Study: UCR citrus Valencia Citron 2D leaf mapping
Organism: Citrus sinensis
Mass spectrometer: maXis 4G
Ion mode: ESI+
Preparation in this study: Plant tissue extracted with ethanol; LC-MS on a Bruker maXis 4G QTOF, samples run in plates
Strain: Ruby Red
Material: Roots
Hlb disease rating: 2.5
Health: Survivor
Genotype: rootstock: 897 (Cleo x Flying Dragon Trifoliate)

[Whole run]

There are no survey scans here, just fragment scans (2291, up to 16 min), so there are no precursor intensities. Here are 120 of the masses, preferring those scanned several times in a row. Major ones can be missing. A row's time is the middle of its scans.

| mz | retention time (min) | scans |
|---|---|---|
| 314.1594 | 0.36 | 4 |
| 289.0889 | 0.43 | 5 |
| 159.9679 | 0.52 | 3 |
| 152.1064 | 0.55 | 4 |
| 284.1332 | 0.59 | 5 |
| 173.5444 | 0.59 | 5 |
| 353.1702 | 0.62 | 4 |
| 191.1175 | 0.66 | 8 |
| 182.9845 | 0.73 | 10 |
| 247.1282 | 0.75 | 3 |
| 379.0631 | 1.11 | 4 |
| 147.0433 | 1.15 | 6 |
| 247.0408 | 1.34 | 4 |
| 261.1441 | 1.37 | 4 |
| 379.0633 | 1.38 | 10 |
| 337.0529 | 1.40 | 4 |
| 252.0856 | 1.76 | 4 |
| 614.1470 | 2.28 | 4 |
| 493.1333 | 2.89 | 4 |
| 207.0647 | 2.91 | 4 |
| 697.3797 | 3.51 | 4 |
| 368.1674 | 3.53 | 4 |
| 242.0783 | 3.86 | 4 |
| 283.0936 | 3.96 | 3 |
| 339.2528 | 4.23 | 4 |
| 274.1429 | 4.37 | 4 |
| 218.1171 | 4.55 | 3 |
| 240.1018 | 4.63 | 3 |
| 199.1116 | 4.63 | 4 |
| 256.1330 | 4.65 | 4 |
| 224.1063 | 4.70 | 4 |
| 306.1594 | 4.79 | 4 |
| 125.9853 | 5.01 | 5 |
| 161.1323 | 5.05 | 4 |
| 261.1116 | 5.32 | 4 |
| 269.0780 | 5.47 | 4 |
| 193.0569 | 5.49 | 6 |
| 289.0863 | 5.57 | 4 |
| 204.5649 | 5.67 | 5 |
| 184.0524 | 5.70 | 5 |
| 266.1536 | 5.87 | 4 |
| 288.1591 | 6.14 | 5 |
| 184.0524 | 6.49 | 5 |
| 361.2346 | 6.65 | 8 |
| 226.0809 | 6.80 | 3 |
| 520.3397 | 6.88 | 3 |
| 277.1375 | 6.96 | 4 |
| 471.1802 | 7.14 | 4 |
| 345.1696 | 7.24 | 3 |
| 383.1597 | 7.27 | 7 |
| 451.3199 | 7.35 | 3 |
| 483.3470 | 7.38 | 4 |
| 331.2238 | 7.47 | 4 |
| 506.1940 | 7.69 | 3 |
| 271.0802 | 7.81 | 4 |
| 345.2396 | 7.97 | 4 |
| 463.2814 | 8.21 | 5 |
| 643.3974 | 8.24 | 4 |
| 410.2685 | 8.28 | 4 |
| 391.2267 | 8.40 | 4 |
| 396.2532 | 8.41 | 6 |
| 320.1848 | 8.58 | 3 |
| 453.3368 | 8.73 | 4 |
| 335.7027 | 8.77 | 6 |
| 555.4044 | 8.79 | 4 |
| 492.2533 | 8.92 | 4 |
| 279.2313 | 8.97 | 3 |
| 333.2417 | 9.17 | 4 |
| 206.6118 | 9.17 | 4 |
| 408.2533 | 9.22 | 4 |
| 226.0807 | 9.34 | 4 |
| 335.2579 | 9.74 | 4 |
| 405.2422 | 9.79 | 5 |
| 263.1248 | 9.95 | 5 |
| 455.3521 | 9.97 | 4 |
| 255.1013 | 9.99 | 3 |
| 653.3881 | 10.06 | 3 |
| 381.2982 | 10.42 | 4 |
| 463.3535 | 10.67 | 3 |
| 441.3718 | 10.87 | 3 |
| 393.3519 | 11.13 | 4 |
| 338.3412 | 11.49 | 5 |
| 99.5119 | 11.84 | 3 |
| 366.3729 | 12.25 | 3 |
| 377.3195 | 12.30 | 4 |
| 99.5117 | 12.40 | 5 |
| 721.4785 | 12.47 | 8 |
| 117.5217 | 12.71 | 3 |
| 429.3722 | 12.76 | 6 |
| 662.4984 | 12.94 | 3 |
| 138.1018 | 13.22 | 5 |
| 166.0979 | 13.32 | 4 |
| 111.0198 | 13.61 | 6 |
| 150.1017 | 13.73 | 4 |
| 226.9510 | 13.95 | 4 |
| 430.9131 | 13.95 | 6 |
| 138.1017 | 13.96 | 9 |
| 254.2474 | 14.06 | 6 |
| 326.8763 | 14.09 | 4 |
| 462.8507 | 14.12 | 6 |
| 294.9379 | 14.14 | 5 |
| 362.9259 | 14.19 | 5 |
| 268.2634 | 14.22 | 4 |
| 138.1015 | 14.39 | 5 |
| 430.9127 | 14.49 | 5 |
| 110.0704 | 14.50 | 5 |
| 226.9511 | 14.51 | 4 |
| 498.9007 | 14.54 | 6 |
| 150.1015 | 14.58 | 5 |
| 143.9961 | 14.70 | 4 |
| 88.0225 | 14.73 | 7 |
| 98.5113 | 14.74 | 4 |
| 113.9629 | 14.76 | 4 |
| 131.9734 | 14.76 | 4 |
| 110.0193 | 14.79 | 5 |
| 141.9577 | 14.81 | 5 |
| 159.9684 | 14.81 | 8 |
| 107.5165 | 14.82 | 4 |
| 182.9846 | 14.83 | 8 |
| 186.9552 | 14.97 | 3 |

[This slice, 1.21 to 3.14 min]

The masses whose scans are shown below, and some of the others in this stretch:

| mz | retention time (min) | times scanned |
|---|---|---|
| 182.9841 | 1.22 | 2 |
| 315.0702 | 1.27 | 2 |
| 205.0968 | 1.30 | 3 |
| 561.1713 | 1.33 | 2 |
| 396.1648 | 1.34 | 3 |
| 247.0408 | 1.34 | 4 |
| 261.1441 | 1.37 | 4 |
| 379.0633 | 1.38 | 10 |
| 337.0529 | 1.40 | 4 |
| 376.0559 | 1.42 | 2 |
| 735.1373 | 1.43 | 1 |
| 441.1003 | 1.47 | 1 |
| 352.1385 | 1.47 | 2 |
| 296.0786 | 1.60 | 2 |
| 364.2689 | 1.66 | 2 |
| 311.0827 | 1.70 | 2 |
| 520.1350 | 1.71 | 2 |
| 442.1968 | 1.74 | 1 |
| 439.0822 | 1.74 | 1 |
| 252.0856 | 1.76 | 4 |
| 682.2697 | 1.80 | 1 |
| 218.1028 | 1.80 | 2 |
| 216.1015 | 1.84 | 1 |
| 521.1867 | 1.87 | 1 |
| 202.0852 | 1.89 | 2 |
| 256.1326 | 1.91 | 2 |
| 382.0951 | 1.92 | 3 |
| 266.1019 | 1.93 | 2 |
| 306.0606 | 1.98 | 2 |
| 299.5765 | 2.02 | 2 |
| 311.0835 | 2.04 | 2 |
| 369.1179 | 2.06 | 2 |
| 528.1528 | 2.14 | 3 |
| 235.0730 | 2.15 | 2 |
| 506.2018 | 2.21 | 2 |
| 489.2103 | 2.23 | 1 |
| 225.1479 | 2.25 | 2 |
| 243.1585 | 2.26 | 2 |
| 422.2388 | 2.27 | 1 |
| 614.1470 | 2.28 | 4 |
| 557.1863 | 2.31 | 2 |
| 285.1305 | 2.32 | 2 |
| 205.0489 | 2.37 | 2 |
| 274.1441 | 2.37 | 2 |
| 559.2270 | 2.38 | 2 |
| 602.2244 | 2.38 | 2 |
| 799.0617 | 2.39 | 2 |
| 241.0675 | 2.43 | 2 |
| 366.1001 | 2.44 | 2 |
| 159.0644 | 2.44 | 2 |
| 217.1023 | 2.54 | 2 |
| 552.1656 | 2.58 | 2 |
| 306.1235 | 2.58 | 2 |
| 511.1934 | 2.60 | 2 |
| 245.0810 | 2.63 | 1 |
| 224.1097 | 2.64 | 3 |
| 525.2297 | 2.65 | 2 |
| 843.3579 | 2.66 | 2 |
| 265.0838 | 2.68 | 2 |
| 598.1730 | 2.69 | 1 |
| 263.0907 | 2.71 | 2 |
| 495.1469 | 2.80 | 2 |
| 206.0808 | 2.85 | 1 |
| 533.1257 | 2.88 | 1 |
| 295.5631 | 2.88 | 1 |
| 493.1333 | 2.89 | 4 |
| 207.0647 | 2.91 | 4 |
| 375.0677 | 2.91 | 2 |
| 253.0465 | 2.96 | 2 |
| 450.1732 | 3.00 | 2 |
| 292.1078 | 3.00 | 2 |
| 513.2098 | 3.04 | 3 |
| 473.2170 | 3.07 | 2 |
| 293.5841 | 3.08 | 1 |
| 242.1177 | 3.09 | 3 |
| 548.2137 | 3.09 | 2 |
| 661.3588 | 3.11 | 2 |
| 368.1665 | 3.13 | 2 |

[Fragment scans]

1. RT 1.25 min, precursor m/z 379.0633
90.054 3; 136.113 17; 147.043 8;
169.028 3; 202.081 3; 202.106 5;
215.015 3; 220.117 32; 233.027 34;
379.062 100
Tentative composition C15H16NaO10+. This scan alone may not settle the call.

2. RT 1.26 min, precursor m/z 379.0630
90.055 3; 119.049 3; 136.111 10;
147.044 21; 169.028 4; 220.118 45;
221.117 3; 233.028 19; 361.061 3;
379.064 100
Tentative composition C15H16NaO10+.

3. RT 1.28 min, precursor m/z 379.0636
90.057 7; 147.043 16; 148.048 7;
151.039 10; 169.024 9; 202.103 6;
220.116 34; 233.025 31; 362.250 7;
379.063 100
Tentative composition C15H16NaO10+. This scan alone may not settle the call.

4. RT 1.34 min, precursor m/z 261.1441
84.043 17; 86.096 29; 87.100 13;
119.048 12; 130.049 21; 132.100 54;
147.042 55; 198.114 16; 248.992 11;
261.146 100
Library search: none. No formula scored well. Small ions: 130.049 C5H8NO3+, 86.096 C5H12N+. Possible markers: 86.096 (leucine or isoleucine immonium).

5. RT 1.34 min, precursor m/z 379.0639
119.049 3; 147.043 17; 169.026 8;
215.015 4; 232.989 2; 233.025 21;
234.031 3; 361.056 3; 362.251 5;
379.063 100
[M+Na]+ of C15H16O10; best candidate, uncertain: Coumaroyl + C6H9O8, O=C(C=Cc1ccc(O)cc1)OC(C(=O)O)C(O)C(O)C(O)C(=O)O.
Structure candidates for C15H16O10 [M+Na]+, most likely first: Coumaroyl + C6H9O8, O=C(C=Cc1ccc(O)cc1)OC(C(=O)O)C(O)C(O)C(O)C(=O)O (0.61); something else (0.39)
Peak assignments: m/z 119.049 C8H7O+; m/z 147.043 C9H7O2+; m/z 169.026 C9H6NaO2+; m/z 215.015 C6H8NaO7+; m/z 232.989 C5H6NaO9+; m/z 233.025 C6H10NaO8+; m/z 379.063 C15H16NaO10+ precursor

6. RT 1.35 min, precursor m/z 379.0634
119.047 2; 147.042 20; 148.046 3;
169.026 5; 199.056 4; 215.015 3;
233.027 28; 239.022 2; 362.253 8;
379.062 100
Tentative composition C15H16NaO10+. This scan alone may not settle the call.
Structure candidates for C15H16O10 [M+Na]+, most likely first: Coumaroyl + C6H9O8, O=C(C=Cc1ccc(O)cc1)OC(C(=O)O)C(O)C(O)C(O)C(=O)O (0.14); something else (0.86)
Peak assignments: m/z 147.042 C9H7O2+; m/z 169.026 C9H6NaO2+; m/z 199.056 C7H12NaO5+; m/z 215.015 C6H8NaO7+; m/z 233.027 C6H10NaO8+; m/z 379.062 C15H16NaO10+ precursor

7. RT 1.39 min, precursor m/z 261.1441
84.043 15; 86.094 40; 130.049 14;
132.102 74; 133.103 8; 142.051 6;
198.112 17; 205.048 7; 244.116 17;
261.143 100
Tentatively gamma-Glutamylleucine, CC(C)CC(NC(=O)CCC(N)C(=O)O)C(=O)O or a related isomer (C11H20N2O5, [M+H]+). Likely class: Carboxylic acids and derivatives. This scan alone may not settle the call.
Structure candidates for C11H20N2O5 [M+H]+, most likely first: gamma-Glutamylleucine, CC(C)CC(NC(=O)CCC(N)C(=O)O)C(=O)O (0.37); gamma-Glu-Ile, CCC(C)C(NC(=O)CCC(N)C(=O)O)C(=O)O (0.23); 2-[[(4S)-4-amino-4-carboxybutanoyl]amino]hexanoic acid, CCCCC(NC(=O)CCC(N)C(=O)O)C(=O)O (0.04); something else (0.36)
Peak assignments: m/z 84.043 C4H6NO+; m/z 130.049 C5H8NO3+; m/z 132.102 C6H14NO2+; m/z 198.112 C10H16NO3+ (CH5NO2 lost); m/z 244.116 C11H18NO5+ (NH3 lost); m/z 261.143 C11H21N2O5+ precursor

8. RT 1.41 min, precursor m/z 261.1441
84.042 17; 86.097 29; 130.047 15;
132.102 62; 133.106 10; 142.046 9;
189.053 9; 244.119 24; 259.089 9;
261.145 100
Tentatively gamma-Glutamylleucine, CC(C)CC(NC(=O)CCC(N)C(=O)O)C(=O)O or a related isomer (C11H20N2O5, [M+H]+).

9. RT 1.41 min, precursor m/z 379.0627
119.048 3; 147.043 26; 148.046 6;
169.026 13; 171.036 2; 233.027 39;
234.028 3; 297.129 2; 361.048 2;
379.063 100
[M+Na]+ of C15H16O10; best candidate, uncertain: Coumaroyl + C6H9O8, O=C(C=Cc1ccc(O)cc1)OC(C(=O)O)C(O)C(O)C(O)C(=O)O.
Structure candidates for C15H16O10 [M+Na]+, most likely first: Coumaroyl + C6H9O8, O=C(C=Cc1ccc(O)cc1)OC(C(=O)O)C(O)C(O)C(O)C(=O)O (0.63); something else (0.37)
Peak assignments: m/z 119.048 C8H7O+; m/z 147.043 C9H7O2+; m/z 169.026 C9H6NaO2+; m/z 233.027 C6H10NaO8+; m/z 379.063 C15H16NaO10+ precursor

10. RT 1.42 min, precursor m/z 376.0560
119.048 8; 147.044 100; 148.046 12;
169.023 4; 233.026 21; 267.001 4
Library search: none. No formula scored well. Small ions: 119.048 C8H7O+.

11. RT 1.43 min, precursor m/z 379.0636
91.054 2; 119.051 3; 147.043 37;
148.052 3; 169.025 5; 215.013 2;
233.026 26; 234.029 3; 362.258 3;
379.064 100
[M+Na]+ of C15H16O10; best candidate, uncertain: Coumaroyl + C6H9O8, O=C(C=Cc1ccc(O)cc1)OC(C(=O)O)C(O)C(O)C(O)C(=O)O.
Structure candidates for C15H16O10 [M+Na]+, most likely first: Coumaroyl + C6H9O8, O=C(C=Cc1ccc(O)cc1)OC(C(=O)O)C(O)C(O)C(O)C(=O)O (0.62); something else (0.38)
Peak assignments: m/z 91.054 C7H7+; m/z 147.043 C9H7O2+; m/z 169.025 C9H6NaO2+; m/z 233.026 C6H10NaO8+; m/z 379.064 C15H16NaO10+ precursor

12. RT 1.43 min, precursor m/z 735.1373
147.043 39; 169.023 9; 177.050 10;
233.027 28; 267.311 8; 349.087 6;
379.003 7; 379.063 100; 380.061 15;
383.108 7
Comes out with scan 5, and together they fit one molecule, C15H16O10, as [M+Na]+ there and [2M+Na]+ here. That would make the ion C30H32NaO20+.
Peak assignments: m/z 147.043 C9H7O2+; m/z 349.087 C15H18NaO8+; m/z 383.108 C19H20NaO7+

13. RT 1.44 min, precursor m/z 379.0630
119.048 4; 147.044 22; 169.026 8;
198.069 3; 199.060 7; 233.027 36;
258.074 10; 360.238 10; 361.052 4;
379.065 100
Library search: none. No formula scored well. Mass differences fit H2O to 361.052.

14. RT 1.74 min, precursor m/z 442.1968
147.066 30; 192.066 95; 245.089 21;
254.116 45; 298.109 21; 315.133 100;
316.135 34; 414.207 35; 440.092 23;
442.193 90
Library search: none. No formula scored well. Small ions: 147.066 C7H7N4+.

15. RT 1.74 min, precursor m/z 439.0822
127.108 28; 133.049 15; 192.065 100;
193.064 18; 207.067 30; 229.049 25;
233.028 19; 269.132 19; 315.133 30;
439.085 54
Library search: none. No formula scored well.

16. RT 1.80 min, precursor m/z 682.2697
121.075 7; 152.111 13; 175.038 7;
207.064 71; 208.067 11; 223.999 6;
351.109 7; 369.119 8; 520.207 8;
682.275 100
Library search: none. No formula scored well. Small ions: 121.075 C7H9N2+.

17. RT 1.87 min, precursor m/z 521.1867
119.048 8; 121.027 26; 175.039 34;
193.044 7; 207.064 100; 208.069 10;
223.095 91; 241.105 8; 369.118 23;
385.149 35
Tentative composition C22H33O14+. This scan alone may not settle the call.
Structure candidates for C22H32O14 [M+H]+, most likely first: COc1cc(C=CC(=O)OCC2OC(OCC(O)C(O)C(O)CO)C(O)C(O)C2O)cc(OC)c1O (in silico) (0.13); something else (0.87)
Peak assignments: m/z 119.048 C8H7O+; m/z 175.039 C10H7O3+; m/z 207.064 C11H11O4+; m/z 223.095 C12H15O4+; m/z 241.105 C12H17O5+

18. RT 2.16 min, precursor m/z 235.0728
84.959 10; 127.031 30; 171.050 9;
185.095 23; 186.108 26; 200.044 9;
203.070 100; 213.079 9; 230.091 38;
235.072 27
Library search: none. No formula scored well.

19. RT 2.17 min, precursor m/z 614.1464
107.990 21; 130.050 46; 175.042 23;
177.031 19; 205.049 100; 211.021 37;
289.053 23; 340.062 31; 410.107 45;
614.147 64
Tentative composition C25H32N3O11S2+.
Peak assignments: m/z 130.050 C5H8NO3+; m/z 175.042 C7H11O3S+; m/z 177.031 C5H9N2O3S+; m/z 205.049 C11H9O4+; m/z 211.021 C13H7OS+; m/z 289.053 C11H13O9+; m/z 614.147 C25H32N3O11S2+ precursor

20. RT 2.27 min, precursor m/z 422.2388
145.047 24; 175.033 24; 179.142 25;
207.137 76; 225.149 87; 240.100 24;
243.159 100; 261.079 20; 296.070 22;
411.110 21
Tentative composition C19H36NO9+. This scan alone may not settle the call.

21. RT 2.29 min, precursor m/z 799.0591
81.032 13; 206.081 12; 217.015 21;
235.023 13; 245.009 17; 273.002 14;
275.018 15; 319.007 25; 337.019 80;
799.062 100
Tentative composition C34H23O23+. Likely class: Tannins.
Peak assignments: m/z 235.023 C11H7O6+; m/z 275.018 C13H7O7+; m/z 337.019 C14H9O10+; m/z 799.062 C34H23O23+ precursor

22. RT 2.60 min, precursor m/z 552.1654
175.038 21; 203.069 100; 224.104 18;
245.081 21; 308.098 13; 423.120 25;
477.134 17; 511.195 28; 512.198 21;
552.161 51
Ion C24H30N3O10S+, likely [M+H]+ of C24H29N3O10S; structure open. This scan alone may not settle the call.
Structure candidates for C24H29N3O10S [M+H]+, most likely first: CC1(C)Oc2ccc3ccc(=O)oc3c2C(SCC(NC(=O)CCC(N)C(=O)O)C(=O)NCC(=O)O)C1O (in silico) (0.12); something else (0.88)
Peak assignments: m/z 175.038 C10H7O3+; m/z 203.069 C12H11O3+; m/z 224.104 C12H16O4+•; m/z 245.081 C9H15N3O3S+•; m/z 308.098 C14H16N2O6+•; m/z 423.120 C19H23N2O7S+; m/z 552.161 C24H30N3O10S+ precursor

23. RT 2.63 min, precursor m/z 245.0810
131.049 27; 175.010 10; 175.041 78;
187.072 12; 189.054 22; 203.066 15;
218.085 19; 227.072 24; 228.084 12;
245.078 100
Composition C14H13O4+; not identified further. This scan alone may not settle the call.

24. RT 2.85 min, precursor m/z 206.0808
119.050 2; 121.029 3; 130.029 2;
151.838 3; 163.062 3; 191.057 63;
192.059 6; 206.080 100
Tentative composition C11H12NO3+. This ion alone may not settle the call.
Peak assignments: m/z 191.057 C10H9NO3+•; m/z 206.080 C11H12NO3+ precursor

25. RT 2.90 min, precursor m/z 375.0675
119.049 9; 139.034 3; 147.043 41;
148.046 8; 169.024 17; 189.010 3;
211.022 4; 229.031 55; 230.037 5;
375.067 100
Ion C16H16NaO9+, likely [M+Na]+ of C16H16O9; structure open. This scan alone may not settle the call.
Structure candidates for C16H16O9 [M+Na]+, most likely first: COC(=O)CC(C(=O)O)C(OC(=O)C=Cc1ccc(O)cc1)C(=O)O (0.16); COC(=O)C(CC(=O)O)C(OC(=O)C=Cc1ccc(O)cc1)C(=O)O (in silico) (0.06); something else (0.78)
Peak assignments: m/z 119.049 C8H7O+; m/z 147.043 C9H7O2+; m/z 229.031 C7H10NaO7+; m/z 375.067 C16H16NaO9+ precursor

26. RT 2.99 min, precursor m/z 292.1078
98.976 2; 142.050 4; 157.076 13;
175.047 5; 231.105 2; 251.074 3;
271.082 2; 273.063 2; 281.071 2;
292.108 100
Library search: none. No formula scored well. Small ions: 157.076 C10H9N2+.

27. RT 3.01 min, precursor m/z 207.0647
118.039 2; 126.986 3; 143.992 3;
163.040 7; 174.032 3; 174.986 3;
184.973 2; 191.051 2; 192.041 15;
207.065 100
Composition C11H11O4+; not identified further.

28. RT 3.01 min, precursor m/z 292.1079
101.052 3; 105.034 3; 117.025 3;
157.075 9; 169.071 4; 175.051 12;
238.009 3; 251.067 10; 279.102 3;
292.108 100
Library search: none. No formula scored well. Small ions: 169.071 C6H9N4O2+, 157.075 C10H9N2+.

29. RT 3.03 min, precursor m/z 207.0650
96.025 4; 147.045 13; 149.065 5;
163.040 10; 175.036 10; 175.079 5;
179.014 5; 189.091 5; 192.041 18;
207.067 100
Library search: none. No formula scored well. Mass differences fit C2H4O2 to 147.045.

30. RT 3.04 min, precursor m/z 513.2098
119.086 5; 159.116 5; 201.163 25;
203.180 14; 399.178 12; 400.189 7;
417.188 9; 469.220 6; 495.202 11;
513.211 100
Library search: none. Candidate ion formulas, none certain: C27H28F3N4O3+ 0.17. Mass differences fit CO2 to 469.220. Small ions: 159.116 C12H15+.

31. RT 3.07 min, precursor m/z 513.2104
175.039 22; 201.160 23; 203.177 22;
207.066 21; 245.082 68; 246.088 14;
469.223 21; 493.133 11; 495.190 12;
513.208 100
Tentative composition C26H34NaO9+. This scan alone may not settle the call.

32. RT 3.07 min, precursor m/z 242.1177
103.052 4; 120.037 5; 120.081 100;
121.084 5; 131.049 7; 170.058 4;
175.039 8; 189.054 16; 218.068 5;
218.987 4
Ion C15H16NO2+, likely [M+H]+ of C15H15NO2; structure open. This scan alone may not settle the call.
Peak assignments: m/z 120.081 C8H10N+; m/z 131.049 C9H7O+

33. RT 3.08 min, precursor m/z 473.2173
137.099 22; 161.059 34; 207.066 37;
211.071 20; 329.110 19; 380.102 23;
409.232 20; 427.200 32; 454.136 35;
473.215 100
Tentative composition C26H33O8+. This scan alone may not settle the call. Much of the strong signal is not assigned to this ion.

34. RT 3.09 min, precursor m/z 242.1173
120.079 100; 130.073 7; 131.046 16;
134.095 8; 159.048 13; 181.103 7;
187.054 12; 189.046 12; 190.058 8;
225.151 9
Ion C15H16NO2+, likely [M+H]+ of C15H15NO2; structure open. This scan alone may not settle the call.
Peak assignments: m/z 120.079 C8H10N+; m/z 134.095 C9H12N+

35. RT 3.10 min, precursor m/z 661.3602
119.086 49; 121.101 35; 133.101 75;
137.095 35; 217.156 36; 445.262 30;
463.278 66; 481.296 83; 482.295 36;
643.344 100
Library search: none. No formula scored well. Mass differences fit C6H12O6 to 481.296. Small ions: 121.101 C9H13+.

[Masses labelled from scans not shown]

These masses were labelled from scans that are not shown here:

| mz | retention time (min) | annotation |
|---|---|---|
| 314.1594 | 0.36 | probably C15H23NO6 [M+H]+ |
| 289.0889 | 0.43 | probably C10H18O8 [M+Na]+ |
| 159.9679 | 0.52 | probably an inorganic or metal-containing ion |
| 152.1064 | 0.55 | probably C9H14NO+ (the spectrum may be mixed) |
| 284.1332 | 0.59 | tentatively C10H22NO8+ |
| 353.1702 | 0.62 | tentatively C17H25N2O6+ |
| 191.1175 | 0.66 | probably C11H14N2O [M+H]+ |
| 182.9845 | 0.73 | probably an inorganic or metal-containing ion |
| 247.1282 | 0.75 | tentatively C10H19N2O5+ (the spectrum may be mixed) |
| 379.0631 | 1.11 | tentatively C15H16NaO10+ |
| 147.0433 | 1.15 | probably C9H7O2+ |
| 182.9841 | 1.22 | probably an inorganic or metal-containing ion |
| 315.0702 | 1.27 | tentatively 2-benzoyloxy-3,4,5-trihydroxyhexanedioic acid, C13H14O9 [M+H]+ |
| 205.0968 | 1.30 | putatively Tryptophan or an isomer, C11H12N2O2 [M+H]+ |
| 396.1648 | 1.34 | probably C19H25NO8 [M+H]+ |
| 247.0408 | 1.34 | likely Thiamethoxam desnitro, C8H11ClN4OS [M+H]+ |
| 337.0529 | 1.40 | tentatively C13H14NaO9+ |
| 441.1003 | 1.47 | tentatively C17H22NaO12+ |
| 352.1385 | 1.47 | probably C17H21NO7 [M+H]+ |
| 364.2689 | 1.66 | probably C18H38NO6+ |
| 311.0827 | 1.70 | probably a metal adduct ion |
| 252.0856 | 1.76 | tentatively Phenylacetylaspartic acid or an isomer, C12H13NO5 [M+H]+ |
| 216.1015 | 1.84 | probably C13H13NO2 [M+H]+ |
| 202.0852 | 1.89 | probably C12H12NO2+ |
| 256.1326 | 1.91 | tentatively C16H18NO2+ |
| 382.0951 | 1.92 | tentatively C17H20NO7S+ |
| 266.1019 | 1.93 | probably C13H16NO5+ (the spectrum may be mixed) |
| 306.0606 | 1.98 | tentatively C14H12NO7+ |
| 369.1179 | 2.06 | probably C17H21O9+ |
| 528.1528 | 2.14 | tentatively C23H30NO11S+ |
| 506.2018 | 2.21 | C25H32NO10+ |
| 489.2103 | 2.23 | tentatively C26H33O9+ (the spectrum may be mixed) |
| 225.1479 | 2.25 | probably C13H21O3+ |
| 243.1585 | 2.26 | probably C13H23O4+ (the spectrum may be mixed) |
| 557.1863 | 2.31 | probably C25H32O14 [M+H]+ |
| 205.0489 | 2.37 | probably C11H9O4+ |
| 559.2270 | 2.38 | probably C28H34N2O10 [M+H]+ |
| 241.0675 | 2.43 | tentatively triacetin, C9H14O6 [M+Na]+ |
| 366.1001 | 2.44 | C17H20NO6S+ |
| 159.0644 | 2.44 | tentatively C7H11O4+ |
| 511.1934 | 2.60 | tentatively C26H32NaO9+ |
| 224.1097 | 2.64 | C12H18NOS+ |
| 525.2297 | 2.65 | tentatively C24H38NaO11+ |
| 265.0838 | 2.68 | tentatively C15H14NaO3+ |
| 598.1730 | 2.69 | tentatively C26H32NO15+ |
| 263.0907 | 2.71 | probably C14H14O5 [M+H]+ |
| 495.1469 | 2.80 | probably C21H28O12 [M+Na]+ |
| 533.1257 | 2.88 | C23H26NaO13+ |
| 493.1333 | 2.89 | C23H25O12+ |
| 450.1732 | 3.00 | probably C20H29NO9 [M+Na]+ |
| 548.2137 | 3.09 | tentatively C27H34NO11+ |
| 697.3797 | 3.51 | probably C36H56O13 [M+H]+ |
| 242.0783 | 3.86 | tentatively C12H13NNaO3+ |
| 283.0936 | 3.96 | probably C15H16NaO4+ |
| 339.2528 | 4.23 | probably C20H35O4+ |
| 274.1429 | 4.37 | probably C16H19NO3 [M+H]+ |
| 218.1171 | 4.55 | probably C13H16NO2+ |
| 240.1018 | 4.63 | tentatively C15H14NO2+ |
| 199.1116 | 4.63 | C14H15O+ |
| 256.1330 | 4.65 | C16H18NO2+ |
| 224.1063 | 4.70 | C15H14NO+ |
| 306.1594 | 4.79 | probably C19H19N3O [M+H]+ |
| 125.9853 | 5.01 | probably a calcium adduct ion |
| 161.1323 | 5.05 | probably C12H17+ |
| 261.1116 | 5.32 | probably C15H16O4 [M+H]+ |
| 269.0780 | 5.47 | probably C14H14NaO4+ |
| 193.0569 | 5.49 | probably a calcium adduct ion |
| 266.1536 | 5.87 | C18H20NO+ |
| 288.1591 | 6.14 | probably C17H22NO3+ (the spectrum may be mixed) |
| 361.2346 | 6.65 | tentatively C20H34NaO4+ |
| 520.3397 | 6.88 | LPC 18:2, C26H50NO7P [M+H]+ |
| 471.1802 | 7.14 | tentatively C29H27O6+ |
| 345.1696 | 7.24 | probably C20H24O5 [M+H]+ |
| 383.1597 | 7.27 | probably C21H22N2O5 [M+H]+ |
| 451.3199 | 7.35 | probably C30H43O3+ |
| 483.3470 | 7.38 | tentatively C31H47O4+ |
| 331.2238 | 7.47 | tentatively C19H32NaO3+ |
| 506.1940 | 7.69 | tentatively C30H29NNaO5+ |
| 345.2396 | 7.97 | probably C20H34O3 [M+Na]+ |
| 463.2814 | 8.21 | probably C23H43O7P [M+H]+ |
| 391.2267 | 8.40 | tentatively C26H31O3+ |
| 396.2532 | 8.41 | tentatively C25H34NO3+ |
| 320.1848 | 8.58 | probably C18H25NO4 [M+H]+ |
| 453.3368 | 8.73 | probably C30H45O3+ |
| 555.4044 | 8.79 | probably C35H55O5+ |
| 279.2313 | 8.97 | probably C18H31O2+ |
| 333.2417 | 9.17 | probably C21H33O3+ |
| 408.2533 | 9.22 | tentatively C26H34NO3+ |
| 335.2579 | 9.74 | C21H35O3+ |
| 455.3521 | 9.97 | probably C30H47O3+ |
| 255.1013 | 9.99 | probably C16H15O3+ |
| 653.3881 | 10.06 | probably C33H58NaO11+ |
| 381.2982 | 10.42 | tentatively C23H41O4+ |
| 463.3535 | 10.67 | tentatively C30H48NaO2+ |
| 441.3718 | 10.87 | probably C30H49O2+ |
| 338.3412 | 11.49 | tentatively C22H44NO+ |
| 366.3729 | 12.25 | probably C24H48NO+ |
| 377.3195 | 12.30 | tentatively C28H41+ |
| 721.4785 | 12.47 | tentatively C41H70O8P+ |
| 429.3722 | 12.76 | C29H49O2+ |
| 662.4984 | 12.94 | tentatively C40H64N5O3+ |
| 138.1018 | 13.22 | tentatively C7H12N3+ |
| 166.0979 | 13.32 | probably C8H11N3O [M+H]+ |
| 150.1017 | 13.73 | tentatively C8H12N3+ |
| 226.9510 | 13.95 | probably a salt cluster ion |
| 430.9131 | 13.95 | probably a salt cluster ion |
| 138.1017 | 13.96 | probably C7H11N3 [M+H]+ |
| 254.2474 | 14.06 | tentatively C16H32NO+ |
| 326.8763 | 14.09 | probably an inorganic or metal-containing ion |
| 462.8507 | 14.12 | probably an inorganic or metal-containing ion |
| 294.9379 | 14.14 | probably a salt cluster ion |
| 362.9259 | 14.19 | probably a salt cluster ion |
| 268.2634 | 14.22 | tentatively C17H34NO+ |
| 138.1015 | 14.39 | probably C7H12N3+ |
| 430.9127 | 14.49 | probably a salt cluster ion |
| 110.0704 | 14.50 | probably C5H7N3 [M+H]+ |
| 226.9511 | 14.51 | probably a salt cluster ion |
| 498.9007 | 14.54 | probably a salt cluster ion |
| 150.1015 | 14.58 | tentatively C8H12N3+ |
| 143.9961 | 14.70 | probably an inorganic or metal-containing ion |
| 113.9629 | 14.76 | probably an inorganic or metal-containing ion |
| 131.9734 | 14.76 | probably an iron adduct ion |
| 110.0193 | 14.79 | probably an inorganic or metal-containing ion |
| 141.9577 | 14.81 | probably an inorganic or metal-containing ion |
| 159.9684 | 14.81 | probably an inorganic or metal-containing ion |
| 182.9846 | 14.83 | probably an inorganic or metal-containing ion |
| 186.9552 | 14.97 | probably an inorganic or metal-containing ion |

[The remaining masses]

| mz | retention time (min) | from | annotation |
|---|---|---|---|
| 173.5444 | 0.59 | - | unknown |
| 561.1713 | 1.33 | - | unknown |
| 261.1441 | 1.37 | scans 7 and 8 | tentatively gamma-Glutamylleucine or an isomer, C11H20N2O5 [M+H]+ |
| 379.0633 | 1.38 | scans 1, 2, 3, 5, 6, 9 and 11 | tentatively Coumaroyl + C6H9O8, C15H16O10 [M+Na]+ |
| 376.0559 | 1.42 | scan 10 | unknown |
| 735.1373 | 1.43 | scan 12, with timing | probably [2M+Na]+ of the molecule that gives 379.0633 (tentatively Coumaroyl + C6H9O8) |
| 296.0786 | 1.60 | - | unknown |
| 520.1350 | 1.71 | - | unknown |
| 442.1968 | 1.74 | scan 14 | unknown |
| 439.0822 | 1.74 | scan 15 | unknown |
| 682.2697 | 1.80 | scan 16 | unknown |
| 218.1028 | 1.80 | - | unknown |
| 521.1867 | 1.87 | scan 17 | tentatively C22H33O14+ |
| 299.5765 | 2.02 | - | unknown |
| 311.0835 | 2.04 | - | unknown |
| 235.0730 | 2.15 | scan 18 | unknown |
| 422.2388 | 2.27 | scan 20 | tentatively C19H36NO9+ |
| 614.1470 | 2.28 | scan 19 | tentatively C25H32N3O11S2+ |
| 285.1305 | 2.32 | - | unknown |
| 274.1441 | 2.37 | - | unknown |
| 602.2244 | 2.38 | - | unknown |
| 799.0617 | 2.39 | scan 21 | tentatively C34H23O23+ |
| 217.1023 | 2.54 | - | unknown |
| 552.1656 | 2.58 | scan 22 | probably C24H29N3O10S [M+H]+ |
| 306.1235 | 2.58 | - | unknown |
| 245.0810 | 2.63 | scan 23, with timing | probably [M+H-H2O]+ of the molecule that gives 263.0907 (C14H14O5) |
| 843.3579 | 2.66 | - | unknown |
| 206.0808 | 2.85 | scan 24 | tentatively C11H12NO3+ |
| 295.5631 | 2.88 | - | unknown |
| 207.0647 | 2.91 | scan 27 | probably C11H11O4+ |
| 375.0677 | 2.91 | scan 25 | probably C16H16O9 [M+Na]+ |
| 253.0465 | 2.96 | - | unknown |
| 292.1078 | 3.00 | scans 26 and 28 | unknown |
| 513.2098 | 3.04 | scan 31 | tentatively C26H34NaO9+ |
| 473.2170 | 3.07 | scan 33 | tentatively C26H33O8+ (the spectrum may be mixed) |
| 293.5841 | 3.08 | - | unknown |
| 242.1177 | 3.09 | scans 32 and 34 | probably C15H15NO2 [M+H]+ |
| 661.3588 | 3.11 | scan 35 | unknown |
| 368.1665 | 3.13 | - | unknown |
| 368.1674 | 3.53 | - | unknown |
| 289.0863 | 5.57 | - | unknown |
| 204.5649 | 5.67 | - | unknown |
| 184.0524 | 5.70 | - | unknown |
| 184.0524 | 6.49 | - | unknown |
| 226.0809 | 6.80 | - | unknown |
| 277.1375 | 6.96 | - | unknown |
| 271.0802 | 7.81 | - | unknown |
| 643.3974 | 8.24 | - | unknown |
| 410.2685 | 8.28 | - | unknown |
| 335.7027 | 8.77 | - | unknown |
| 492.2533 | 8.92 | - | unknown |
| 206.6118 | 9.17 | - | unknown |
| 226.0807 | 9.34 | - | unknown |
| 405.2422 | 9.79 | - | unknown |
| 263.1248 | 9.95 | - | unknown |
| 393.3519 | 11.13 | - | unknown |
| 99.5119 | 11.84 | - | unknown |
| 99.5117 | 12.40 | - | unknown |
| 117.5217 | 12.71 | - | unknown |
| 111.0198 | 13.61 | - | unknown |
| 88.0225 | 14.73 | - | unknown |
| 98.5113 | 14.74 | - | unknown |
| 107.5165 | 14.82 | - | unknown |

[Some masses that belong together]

- At 1.38 min, 2 masses probably come from one molecule, tentatively Coumaroyl + C6H9O8 (C15H16O10): 379.0633 [M+Na]+ and 735.1373 [2M+Na]+.
- At 2.71 min, 2 masses probably come from one molecule, C14H14O5: 263.0907 [M+H]+ and 245.0810 [M+H-H2O]+.